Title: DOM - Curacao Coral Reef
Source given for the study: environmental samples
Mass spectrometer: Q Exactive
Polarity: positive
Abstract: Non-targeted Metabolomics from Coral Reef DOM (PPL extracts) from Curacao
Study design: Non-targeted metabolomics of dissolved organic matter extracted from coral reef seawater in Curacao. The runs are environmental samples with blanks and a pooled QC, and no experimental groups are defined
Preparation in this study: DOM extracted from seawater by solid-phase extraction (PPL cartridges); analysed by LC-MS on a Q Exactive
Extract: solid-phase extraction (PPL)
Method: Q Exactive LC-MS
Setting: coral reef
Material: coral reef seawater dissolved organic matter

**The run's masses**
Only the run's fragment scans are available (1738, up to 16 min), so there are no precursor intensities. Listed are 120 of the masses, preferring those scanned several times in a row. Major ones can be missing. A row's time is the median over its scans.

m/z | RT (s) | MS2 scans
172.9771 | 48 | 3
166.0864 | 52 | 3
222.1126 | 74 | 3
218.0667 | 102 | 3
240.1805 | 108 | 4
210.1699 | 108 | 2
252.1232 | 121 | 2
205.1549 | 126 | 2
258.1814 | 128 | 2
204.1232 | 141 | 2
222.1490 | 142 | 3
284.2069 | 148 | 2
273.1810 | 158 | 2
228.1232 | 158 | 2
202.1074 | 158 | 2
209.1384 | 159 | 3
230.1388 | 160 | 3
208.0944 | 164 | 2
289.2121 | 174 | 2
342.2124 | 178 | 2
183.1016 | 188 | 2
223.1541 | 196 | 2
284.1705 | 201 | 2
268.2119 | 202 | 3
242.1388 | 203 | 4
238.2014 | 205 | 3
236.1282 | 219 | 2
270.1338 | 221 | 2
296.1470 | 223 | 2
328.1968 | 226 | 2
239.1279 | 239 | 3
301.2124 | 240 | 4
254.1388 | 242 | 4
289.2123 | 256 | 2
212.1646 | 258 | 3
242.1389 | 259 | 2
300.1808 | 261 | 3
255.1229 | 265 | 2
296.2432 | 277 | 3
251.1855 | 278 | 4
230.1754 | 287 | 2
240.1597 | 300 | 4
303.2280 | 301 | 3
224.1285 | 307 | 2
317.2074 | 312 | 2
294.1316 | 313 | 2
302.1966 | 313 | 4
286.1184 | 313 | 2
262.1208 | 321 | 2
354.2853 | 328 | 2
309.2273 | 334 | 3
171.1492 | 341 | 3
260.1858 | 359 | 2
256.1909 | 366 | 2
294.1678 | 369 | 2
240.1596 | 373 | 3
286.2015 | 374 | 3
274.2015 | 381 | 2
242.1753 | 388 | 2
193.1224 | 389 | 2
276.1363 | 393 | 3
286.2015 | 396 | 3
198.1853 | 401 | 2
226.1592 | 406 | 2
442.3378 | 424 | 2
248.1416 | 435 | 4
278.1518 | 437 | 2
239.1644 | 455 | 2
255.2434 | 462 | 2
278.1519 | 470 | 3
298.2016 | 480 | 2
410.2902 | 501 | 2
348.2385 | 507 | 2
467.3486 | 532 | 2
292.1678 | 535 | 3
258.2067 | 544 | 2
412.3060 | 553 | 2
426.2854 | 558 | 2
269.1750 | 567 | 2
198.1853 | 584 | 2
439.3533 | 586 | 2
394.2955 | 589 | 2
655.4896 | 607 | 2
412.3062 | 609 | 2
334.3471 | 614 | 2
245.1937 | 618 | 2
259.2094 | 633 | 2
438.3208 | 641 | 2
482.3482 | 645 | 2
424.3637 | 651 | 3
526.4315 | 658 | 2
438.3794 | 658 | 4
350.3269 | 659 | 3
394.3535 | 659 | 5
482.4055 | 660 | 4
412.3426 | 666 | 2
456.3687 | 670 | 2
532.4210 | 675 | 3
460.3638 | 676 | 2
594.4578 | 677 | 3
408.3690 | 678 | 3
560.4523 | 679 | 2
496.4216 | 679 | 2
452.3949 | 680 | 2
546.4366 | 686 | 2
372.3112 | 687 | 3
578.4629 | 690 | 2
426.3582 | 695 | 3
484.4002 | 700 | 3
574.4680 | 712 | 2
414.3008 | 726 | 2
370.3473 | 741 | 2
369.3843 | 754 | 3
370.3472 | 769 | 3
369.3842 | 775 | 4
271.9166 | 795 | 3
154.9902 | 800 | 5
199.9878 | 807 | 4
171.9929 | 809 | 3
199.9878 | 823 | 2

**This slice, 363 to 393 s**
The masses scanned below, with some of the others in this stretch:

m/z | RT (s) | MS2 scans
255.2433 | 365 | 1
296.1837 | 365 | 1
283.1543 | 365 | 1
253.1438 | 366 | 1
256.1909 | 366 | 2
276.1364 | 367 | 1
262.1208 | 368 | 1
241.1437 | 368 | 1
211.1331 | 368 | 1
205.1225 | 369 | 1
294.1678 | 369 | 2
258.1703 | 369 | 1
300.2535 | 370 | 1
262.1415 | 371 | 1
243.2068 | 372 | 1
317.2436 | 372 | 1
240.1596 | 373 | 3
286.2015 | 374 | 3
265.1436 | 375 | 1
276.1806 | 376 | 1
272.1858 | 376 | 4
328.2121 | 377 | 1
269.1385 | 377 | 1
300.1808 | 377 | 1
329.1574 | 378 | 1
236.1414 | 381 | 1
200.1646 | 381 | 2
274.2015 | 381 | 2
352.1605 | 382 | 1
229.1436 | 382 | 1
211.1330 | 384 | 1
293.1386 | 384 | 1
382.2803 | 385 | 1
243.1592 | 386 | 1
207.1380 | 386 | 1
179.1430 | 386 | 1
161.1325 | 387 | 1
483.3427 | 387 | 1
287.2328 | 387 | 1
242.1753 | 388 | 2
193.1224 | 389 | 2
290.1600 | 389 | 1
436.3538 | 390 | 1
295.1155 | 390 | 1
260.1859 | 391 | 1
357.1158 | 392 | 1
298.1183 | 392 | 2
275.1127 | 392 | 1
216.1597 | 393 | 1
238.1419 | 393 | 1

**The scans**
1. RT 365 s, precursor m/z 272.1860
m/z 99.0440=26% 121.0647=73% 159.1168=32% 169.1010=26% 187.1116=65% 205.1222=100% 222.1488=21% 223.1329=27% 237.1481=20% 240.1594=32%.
Ion formula C14H26NO4+; adduct and structure open. Estimated probability 0.97.
Peak assignments:
  99.0440 = C5H7O2+
  121.0647 = C8H9O+
  159.1168 = C12H15+
  169.1010 = C13H13+
  187.1116 = C13H15O+
  205.1222 = C13H17O2+
  222.1488 = C13H20NO2+
  223.1329 = C13H19O3+
  237.1481 = C14H21O3+
  240.1594 = C13H22NO3+

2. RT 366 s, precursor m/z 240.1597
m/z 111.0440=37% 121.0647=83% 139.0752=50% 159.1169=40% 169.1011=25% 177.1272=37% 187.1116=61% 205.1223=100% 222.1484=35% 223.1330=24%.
Ion formula C13H22NO3+; adduct and structure open. Estimated probability 0.99.
Peak assignments:
  111.0440 = C6H7O2+
  121.0647 = C8H9O+
  139.0752 = C8H11O2+
  159.1169 = C12H15+
  169.1011 = C13H13+
  177.1272 = C12H17O+
  187.1116 = C13H15O+
  205.1223 = C13H17O2+
  222.1484 = C13H20NO2+
  223.1330 = C13H19O3+

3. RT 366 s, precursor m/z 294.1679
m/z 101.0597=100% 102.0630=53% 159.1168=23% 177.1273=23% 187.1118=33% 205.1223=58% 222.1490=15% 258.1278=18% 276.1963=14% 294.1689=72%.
Ion formula C14H25NNaO4+; adduct and structure open. Another ion of the same compound would help confirm this. Estimated probability 0.95.
Peak assignments:
  101.0597 = C5H9O2+
  159.1168 = C12H15+
  177.1273 = C12H17O+
  187.1118 = C13H15O+
  205.1223 = C13H17O2+
  222.1490 = C13H20NO2+
  294.1689 = C14H25NNaO4+ precursor

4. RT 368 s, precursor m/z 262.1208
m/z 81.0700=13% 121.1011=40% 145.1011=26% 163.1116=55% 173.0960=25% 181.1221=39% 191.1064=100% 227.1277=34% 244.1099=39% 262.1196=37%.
Best ion formula, uncertain: C12H21ClNO3+. Estimated probability 0.84.
Peak assignments:
  81.0700 = C6H9+
  145.1011 = C11H13+
  163.1116 = C11H15O+
  181.1221 = C11H17O2+
  244.1099 = C12H19ClNO2+
  262.1196 = C12H21ClNO3+ precursor

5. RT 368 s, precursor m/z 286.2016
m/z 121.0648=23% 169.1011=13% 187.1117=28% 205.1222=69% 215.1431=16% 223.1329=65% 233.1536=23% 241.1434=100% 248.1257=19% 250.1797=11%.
Ion formula C15H28NO4+; adduct and structure open. Estimated probability 0.93.
Peak assignments:
  121.0648 = C8H9O+
  169.1011 = C13H13+
  187.1117 = C13H15O+
  205.1222 = C13H17O2+
  215.1431 = C15H19O+
  223.1329 = C13H19O3+
  233.1536 = C15H21O2+
  241.1434 = C13H21O4+
  250.1797 = C15H24NO2+

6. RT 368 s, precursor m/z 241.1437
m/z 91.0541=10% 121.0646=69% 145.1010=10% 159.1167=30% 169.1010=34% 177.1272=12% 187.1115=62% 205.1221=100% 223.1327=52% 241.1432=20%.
Ion formula C13H21O4+; adduct and structure open. Estimated probability 1.00.
Peak assignments:
  91.0541 = C7H7+
  121.0646 = C8H9O+
  145.1010 = C11H13+
  159.1167 = C12H15+
  169.1010 = C13H13+
  177.1272 = C12H17O+
  187.1115 = C13H15O+
  205.1221 = C13H17O2+
  223.1327 = C13H19O3+
  241.1432 = C13H21O4+ precursor

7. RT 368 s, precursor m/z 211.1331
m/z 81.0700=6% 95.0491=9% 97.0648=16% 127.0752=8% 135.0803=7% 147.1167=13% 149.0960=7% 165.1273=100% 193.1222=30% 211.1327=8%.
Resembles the [M+H]+ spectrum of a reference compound (CC(C(=O)O)=C1CCC2(C)CCC(O)C(C)C2C1=O, m/z 267.1591); the precursor differs by -C3H4O. That gives C12H18O3 ([M+H]+). The formula is firmer than the structure.
Peak assignments:
  81.0700 = C6H9+
  97.0648 = C6H9O+
  147.1167 = C11H15+
  149.0960 = C10H13O+
  165.1273 = C11H17O+
  193.1222 = C12H17O2+
  211.1327 = C12H19O3+ precursor

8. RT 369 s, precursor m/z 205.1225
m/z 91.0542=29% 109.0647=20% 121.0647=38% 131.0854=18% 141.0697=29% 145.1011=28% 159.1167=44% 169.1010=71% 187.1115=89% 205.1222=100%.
Ion formula C13H17O2+; adduct and structure open. Estimated probability 0.99.
Peak assignments:
  91.0542 = C7H7+
  109.0647 = C7H9O+
  121.0647 = C8H9O+
  131.0854 = C10H11+
  141.0697 = C11H9+
  145.1011 = C11H13+
  159.1167 = C12H15+
  169.1010 = C13H13+
  187.1115 = C13H15O+
  205.1222 = C13H17O2+ precursor

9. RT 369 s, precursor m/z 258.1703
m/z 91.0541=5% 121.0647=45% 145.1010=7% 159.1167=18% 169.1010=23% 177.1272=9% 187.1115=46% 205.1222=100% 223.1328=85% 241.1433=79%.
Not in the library, but it fragments like a known compound (NC(CCCCCC(=O)O)CCCCC(=O)O) offset by +12.0000 = +C. That gives C13H23NO4 ([M+H]+). Treat the relationship as a lead only.
Peak assignments:
  91.0541 = C7H7+
  121.0647 = C8H9O+
  145.1010 = C11H13+
  159.1167 = C12H15+
  169.1010 = C13H13+
  177.1272 = C12H17O+
  187.1115 = C13H15O+
  205.1222 = C13H17O2+
  223.1328 = C13H19O3+
  241.1433 = C13H21O4+

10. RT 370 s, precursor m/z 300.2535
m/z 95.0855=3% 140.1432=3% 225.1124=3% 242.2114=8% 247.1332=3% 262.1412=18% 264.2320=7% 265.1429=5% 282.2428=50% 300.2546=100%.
Ion C17H34NO3+, likely [M+H]+ of C17H33NO3; structure open. Estimated probability 0.79.
Peak assignments:
  95.0855 = C7H11+
  140.1432 = C9H18N+
  242.2114 = C14H28NO2+
  264.2320 = C17H30NO+
  282.2428 = C17H32NO2+
  300.2546 = C17H34NO3+ precursor
Possible structures for C17H33NO3 [M+H]+ (probability):
  CC1NC(CCCCCCCCCCC(=O)O)CCC1O, p=13%
  3-(1-hydroxydodecyl)-N,N-dimethyloxirane-2-carboxamide, CCCCCCCCCCCC(O)C1OC1C(=O)N(C)C, p=4%
  5-[diethyl-[(E)-2-hydroxyoct-6-enyl]azaniumyl]pentanoate, CC=CCCCC(O)C[N+](CC)(CC)CCCCC(=O)[O-], p=3%
  something else, p=80%

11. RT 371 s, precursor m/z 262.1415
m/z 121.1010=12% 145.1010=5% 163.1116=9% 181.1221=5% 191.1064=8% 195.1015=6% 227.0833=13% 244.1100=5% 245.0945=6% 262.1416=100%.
Ion formula C13H21NNaO3+; adduct and structure open. Another ion of the same compound would help confirm this. Estimated probability 0.96.
Peak assignments:
  145.1010 = C11H13+
  163.1116 = C11H15O+
  181.1221 = C11H17O2+
  191.1064 = C12H15O2+
  195.1015 = C11H15O3+
  262.1416 = C13H21NNaO3+ precursor

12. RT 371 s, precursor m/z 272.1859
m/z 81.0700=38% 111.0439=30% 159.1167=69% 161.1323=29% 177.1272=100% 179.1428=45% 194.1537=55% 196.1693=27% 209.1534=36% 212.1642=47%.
Ion formula C14H26NO4+; adduct and structure open. Estimated probability 1.00.
Peak assignments:
  81.0700 = C6H9+
  111.0439 = C6H7O2+
  159.1167 = C12H15+
  161.1323 = C12H17+
  177.1272 = C12H17O+
  179.1428 = C12H19O+
  194.1537 = C12H20NO+
  196.1693 = C12H22NO+
  209.1534 = C13H21O2+
  212.1642 = C12H22NO2+

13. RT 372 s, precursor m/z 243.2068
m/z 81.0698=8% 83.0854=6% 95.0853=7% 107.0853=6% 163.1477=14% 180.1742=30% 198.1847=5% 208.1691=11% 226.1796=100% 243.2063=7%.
Ion C13H27N2O2+, likely [M+H]+ of C13H26N2O2; structure open. Estimated probability 0.90. Class: Fatty Acyls.
Peak assignments:
  81.0698 = C6H9+
  83.0854 = C6H11+
  95.0853 = C7H11+
  107.0853 = C8H11+
  163.1477 = C12H19+
  180.1742 = C12H22N+
  198.1847 = C12H24NO+
  208.1691 = C13H22NO+
  226.1796 = C13H24NO2+
  243.2063 = C13H27N2O2+ precursor
Possible structures for C13H26N2O2 [M+H]+ (probability):
  tridecanediamide, NC(=O)CCCCCCCCCCCC(N)=O, p=39%
  something else, p=61%

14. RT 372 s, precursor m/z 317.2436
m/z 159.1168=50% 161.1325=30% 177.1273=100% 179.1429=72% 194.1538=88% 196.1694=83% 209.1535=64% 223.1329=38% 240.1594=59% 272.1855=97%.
Precursor loses C2H7N to 272.1855. Ranked ion formulas (unconfirmed): C16H33N2O4+ 0.12. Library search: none.

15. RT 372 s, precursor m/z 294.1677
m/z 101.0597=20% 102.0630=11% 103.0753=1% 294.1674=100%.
Ion formula C14H25NNaO4+; adduct and structure open. Another ion of the same compound would help confirm this. Estimated probability 0.92.
Peak assignments:
  101.0597 = C5H9O2+
  294.1674 = C14H25NNaO4+ precursor

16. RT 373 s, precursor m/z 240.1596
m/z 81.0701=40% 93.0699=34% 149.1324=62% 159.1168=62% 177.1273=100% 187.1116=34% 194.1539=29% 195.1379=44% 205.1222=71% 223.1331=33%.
Ion formula C13H22NO3+; adduct and structure open. Estimated probability 0.99.
Peak assignments:
  81.0701 = C6H9+
  93.0699 = C7H9+
  149.1324 = C11H17+
  159.1168 = C12H15+
  177.1273 = C12H17O+
  187.1116 = C13H15O+
  194.1539 = C12H20NO+
  195.1379 = C12H19O2+
  205.1222 = C13H17O2+
  223.1331 = C13H19O3+

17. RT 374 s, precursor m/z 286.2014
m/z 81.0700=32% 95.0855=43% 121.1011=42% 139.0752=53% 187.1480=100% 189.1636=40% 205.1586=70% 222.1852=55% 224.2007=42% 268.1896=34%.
Ion formula C15H28NO4+; adduct and structure open. Estimated probability 0.99.
Peak assignments:
  81.0700 = C6H9+
  95.0855 = C7H11+
  139.0752 = C8H11O2+
  187.1480 = C14H19+
  189.1636 = C14H21+
  205.1586 = C14H21O+
  222.1852 = C14H24NO+
  224.2007 = C14H26NO+

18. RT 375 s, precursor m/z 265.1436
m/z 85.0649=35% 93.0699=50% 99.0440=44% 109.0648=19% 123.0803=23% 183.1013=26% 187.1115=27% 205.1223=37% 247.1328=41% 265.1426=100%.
Ion formula C15H21O4+; adduct and structure open. Estimated probability 1.00.
Peak assignments:
  85.0649 = C5H9O+
  93.0699 = C7H9+
  99.0440 = C5H7O2+
  109.0648 = C7H9O+
  123.0803 = C8H11O+
  183.1013 = C10H15O3+
  187.1115 = C13H15O+
  205.1223 = C13H17O2+
  247.1328 = C15H19O3+
  265.1426 = C15H21O4+ precursor

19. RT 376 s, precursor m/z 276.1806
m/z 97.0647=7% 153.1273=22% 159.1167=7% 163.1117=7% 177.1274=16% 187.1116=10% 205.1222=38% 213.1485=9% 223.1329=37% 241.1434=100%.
Ion C13H26NO5+, likely [M+NH4]+ of C13H22O5; structure open. Estimated probability 1.00.
Peak assignments:
  97.0647 = C6H9O+
  153.1273 = C10H17O+
  159.1167 = C12H15+
  163.1117 = C11H15O+
  177.1274 = C12H17O+
  187.1116 = C13H15O+
  205.1222 = C13H17O2+
  213.1485 = C12H21O3+
  223.1329 = C13H19O3+
  241.1434 = C13H21O4+

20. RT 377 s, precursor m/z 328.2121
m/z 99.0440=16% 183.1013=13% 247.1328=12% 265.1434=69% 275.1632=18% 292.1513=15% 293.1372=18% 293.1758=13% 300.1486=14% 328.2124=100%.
Best ion formula, uncertain: C17H30NO5+. Estimated probability 0.85.
Peak assignments:
  99.0440 = C5H7O2+
  183.1013 = C10H15O3+
  247.1328 = C15H19O3+
  265.1434 = C15H21O4+
  275.1632 = C17H23O3+
  328.2124 = C17H30NO5+ precursor

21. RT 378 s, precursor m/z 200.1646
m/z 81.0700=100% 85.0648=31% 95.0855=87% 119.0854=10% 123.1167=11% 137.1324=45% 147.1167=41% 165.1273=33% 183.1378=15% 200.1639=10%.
Ion formula C11H22NO2+; adduct and structure open. Estimated probability 0.96.
Peak assignments:
  81.0700 = C6H9+
  85.0648 = C5H9O+
  95.0855 = C7H11+
  119.0854 = C9H11+
  123.1167 = C9H15+
  137.1324 = C10H17+
  147.1167 = C11H15+
  165.1273 = C11H17O+
  183.1378 = C11H19O2+
  200.1639 = C11H22NO2+ precursor

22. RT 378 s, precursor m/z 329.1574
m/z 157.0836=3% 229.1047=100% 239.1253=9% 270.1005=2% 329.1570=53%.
Ion C14H26NaO7+, likely [M+Na]+ of C14H26O7; structure open. Estimated probability 0.78. Class: Carboxylic acids and derivatives.
Peak assignments:
  229.1047 = C9H18NaO5+
  239.1253 = C11H20NaO4+
  329.1570 = C14H26NaO7+ precursor
Possible structures for C14H26O7 [M+Na]+ (probability):
  CCOC(=O)CCOCCOCCOCCC(=O)OCC, p=13%
  something else, p=87%

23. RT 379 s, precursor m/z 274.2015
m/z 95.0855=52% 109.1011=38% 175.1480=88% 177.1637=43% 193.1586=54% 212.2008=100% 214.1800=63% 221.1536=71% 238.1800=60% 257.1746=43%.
Ion formula C14H28NO4+; adduct and structure open. Estimated probability 0.99.
Peak assignments:
  95.0855 = C7H11+
  109.1011 = C8H13+
  175.1480 = C13H19+
  177.1637 = C13H21+
  193.1586 = C13H21O+
  212.2008 = C13H26NO+
  214.1800 = C12H24NO2+
  221.1536 = C14H21O2+
  238.1800 = C14H24NO2+
  257.1746 = C14H25O4+
Possible structures for C14H27NO4 [M+H]+ (probability):
  6-aminotetradecanedioic acid, NC(CCCCCCCC(=O)O)CCCCC(=O)O, p=19%
  something else, p=81%

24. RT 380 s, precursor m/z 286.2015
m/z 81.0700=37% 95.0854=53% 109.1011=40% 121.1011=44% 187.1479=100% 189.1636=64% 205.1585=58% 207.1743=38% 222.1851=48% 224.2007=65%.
Ion formula C15H28NO4+; adduct and structure open. Estimated probability 1.00.
Peak assignments:
  81.0700 = C6H9+
  95.0854 = C7H11+
  109.1011 = C8H13+
  187.1479 = C14H19+
  189.1636 = C14H21+
  205.1585 = C14H21O+
  207.1743 = C14H23O+
  222.1851 = C14H24NO+
  224.2007 = C14H26NO+

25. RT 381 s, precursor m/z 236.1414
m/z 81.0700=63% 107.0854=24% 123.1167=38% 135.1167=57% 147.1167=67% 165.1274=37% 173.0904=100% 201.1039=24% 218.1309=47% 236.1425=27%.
Best ion formula, uncertain: C10H23NO3P+. Another ion of the same compound would help confirm this. Estimated probability 0.55.
Peak assignments:
  81.0700 = C6H9+
  107.0854 = C8H11+
  123.1167 = C9H15+
  135.1167 = C10H15+
  236.1425 = C10H23NO3P+ precursor

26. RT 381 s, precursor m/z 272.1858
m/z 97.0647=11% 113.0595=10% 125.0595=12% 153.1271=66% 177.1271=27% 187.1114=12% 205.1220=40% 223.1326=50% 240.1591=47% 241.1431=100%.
Ion formula C14H26NO4+; adduct and structure open. Estimated probability 1.00.
Peak assignments:
  97.0647 = C6H9O+
  113.0595 = C6H9O2+
  125.0595 = C7H9O2+
  153.1271 = C10H17O+
  177.1271 = C12H17O+
  187.1114 = C13H15O+
  205.1220 = C13H17O2+
  223.1326 = C13H19O3+
  240.1591 = C13H22NO3+
  241.1431 = C13H21O4+

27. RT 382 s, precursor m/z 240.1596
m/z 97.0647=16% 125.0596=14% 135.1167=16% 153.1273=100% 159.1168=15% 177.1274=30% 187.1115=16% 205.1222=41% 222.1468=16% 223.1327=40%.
Ion formula C13H22NO3+; adduct and structure open. Estimated probability 1.00.
Peak assignments:
  97.0647 = C6H9O+
  125.0596 = C7H9O2+
  135.1167 = C10H15+
  153.1273 = C10H17O+
  159.1168 = C12H15+
  177.1274 = C12H17O+
  187.1115 = C13H15O+
  205.1222 = C13H17O2+
  223.1327 = C13H19O3+

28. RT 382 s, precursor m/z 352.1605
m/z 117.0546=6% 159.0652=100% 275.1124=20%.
Ion formula C14H26NO9+; adduct and structure open. Estimated probability 1.00.
Peak assignments:
  117.0546 = C5H9O3+
  159.0652 = C7H11O4+
  275.1124 = C12H19O7+

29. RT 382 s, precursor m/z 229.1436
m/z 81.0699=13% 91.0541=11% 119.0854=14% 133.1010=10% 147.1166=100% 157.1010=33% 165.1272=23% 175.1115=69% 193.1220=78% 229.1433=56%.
Ion formula C12H21O4+; adduct and structure open. Estimated probability 1.00.
Peak assignments:
  81.0699 = C6H9+
  91.0541 = C7H7+
  119.0854 = C9H11+
  133.1010 = C10H13+
  147.1166 = C11H15+
  157.1010 = C12H13+
  165.1272 = C11H17O+
  175.1115 = C12H15O+
  193.1220 = C12H17O2+
  229.1433 = C12H21O4+ precursor

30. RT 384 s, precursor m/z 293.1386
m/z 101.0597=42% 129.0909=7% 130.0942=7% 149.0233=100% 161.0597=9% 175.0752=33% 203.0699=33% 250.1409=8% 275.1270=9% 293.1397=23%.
Ion formula C16H21O5+; adduct and structure open. Estimated probability 0.98.
Peak assignments:
  101.0597 = C5H9O2+
  129.0909 = C7H13O2+
  149.0233 = C8H5O3+
  161.0597 = C10H9O2+
  175.0752 = C11H11O2+
  203.0699 = C12H11O3+
  275.1270 = C16H19O4+
  293.1397 = C16H21O5+ precursor

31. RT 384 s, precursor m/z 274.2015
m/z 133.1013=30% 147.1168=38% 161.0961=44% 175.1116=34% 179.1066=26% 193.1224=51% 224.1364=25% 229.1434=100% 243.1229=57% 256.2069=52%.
Ion formula C14H28NO4+; adduct and structure open. Estimated probability 0.92.
Peak assignments:
  133.1013 = C10H13+
  147.1168 = C11H15+
  161.0961 = C11H13O+
  175.1116 = C12H15O+
  179.1066 = C11H15O2+
  193.1224 = C12H17O2+
  229.1434 = C12H21O4+

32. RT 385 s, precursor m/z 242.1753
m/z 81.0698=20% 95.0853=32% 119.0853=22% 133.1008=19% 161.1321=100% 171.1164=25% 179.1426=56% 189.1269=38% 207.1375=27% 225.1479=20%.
Ion formula C13H24NO3+; adduct and structure open. Estimated probability 0.99.
Peak assignments:
  81.0698 = C6H9+
  95.0853 = C7H11+
  119.0853 = C9H11+
  133.1008 = C10H13+
  161.1321 = C12H17+
  171.1164 = C13H15+
  179.1426 = C12H19O+
  189.1269 = C13H17O+
  207.1375 = C13H19O2+
  225.1479 = C13H21O3+

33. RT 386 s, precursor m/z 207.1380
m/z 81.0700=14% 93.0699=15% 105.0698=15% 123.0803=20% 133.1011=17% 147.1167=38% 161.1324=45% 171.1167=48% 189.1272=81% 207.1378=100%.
Ion formula C13H19O2+; adduct and structure open. Estimated probability 1.00.
Peak assignments:
  81.0700 = C6H9+
  93.0699 = C7H9+
  105.0698 = C8H9+
  123.0803 = C8H11O+
  133.1011 = C10H13+
  147.1167 = C11H15+
  161.1324 = C12H17+
  171.1167 = C13H15+
  189.1272 = C13H17O+
  207.1378 = C13H19O2+ precursor

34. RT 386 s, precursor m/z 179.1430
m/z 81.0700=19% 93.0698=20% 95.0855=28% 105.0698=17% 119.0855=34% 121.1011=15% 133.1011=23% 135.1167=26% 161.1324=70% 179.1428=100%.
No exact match. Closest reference: 10-Hydroxydecanoic acid, O=C(O)CCCCCCCCCO ([M+H-2H2O]+ 153.1274), shifted by +26.0157 (+C2H2). Ion formula C12H19O+. Likely change: C2H2 more (two carbons and a double bond). The formula is firmer than the structure.
Peak assignments:
  81.0700 = C6H9+
  93.0698 = C7H9+
  95.0855 = C7H11+
  105.0698 = C8H9+
  119.0855 = C9H11+
  133.1011 = C10H13+
  135.1167 = C10H15+
  161.1324 = C12H17+
  179.1428 = C12H19O+ precursor

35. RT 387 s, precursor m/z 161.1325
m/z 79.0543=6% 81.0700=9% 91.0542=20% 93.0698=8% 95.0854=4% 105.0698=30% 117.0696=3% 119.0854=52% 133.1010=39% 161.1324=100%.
Ion formula C12H17+; adduct and structure open. Estimated probability 0.99.
Peak assignments:
  79.0543 = C6H7+
  81.0700 = C6H9+
  91.0542 = C7H7+
  93.0698 = C7H9+
  95.0854 = C7H11+
  105.0698 = C8H9+
  117.0696 = C9H9+
  119.0854 = C9H11+
  133.1010 = C10H13+
  161.1324 = C12H17+ precursor

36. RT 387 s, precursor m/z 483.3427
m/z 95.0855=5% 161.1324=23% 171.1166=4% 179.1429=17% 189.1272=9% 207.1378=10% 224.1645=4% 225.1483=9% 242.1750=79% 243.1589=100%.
Ion formula C26H47N2O6+; adduct and structure open. Estimated probability 0.99.
Peak assignments:
  95.0855 = C7H11+
  161.1324 = C12H17+
  171.1166 = C13H15+
  179.1429 = C12H19O+
  189.1272 = C13H17O+
  207.1378 = C13H19O2+
  225.1483 = C13H21O3+
  242.1750 = C13H24NO3+
  243.1589 = C13H23O4+

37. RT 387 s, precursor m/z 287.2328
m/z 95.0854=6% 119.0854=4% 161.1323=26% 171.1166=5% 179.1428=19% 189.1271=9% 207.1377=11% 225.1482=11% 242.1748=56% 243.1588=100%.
Best ion formula, uncertain: C15H31N2O3+. This spectrum alone may not be enough to confirm it. Much of the strong signal is not assigned to this ion.

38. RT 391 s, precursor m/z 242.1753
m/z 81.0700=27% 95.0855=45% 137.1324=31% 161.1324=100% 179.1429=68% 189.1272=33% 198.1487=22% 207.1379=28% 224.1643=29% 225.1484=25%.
Ion formula C13H24NO3+; adduct and structure open. Estimated probability 0.99.
Peak assignments:
  81.0700 = C6H9+
  95.0855 = C7H11+
  137.1324 = C10H17+
  161.1324 = C12H17+
  179.1429 = C12H19O+
  189.1272 = C13H17O+
  198.1487 = C11H20NO2+
  207.1379 = C13H19O2+
  224.1643 = C13H22NO2+
  225.1484 = C13H21O3+

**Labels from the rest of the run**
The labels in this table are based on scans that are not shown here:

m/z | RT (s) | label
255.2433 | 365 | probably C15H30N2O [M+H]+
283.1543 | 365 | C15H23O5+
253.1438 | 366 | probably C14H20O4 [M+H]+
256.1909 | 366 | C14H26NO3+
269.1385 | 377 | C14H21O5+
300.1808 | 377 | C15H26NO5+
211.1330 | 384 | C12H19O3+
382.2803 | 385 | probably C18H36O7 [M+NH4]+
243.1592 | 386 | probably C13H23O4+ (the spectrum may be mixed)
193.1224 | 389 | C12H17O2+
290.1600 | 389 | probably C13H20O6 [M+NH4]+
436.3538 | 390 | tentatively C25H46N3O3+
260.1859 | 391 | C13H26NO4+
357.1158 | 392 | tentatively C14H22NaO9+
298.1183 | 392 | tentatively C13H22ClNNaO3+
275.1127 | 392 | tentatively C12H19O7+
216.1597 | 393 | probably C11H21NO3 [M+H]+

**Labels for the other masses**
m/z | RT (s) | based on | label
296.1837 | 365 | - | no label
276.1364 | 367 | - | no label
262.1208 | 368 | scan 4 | tentatively C12H21ClNO3+
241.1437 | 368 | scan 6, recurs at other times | C13H21O4+ (perhaps background, or a peak's tail)
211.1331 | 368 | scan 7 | probably C12H18O3 [M+H]+
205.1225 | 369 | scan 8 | C13H17O2+
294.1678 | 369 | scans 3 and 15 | probably C14H25NNaO4+
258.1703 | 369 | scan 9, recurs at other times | probably C13H23NO4 [M+H]+ (perhaps background, or a peak's tail)
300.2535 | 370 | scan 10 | probably C17H33NO3 [M+H]+
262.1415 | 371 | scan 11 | probably C13H21NNaO3+
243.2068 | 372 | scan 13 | probably C13H26N2O2 [M+H]+
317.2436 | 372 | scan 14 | no label
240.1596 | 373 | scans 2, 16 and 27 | C13H22NO3+
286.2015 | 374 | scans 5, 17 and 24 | C15H28NO4+
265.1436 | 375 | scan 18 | C15H21O4+
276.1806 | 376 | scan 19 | probably C13H22O5 [M+NH4]+
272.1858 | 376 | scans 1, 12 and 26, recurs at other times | C14H26NO4+ (perhaps background, or a peak's tail)
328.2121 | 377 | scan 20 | tentatively C17H30NO5+
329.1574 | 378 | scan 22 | probably C14H26O7 [M+Na]+
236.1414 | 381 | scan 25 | tentatively C10H23NO3P+
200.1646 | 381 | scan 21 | C11H22NO2+
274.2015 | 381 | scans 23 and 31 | C14H28NO4+
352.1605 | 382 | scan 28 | C14H26NO9+
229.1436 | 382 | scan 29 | C12H21O4+
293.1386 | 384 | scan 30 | C16H21O5+
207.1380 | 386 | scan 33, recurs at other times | C13H19O2+ (perhaps background, or a peak's tail)
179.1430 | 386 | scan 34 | C12H19O+
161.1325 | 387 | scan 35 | C12H17+
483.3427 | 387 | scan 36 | C26H47N2O6+
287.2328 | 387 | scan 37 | tentatively C15H31N2O3+ (the spectrum may be mixed)
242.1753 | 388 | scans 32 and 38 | C13H24NO3+
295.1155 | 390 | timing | probably [M+Na]+ of the molecule that gives 290.1600 (C13H20O6)
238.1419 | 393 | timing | probably [M+Na]+ of the molecule that gives 216.1597 (C11H21NO3)

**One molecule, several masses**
- At 389 s, 2 masses probably come from one molecule, C13H20O6: 290.1600 [M+NH4]+ and 295.1155 [M+Na]+.
- At 393 s, 2 masses probably come from one molecule, C11H21NO3: 216.1597 [M+H]+ and 238.1419 [M+Na]+.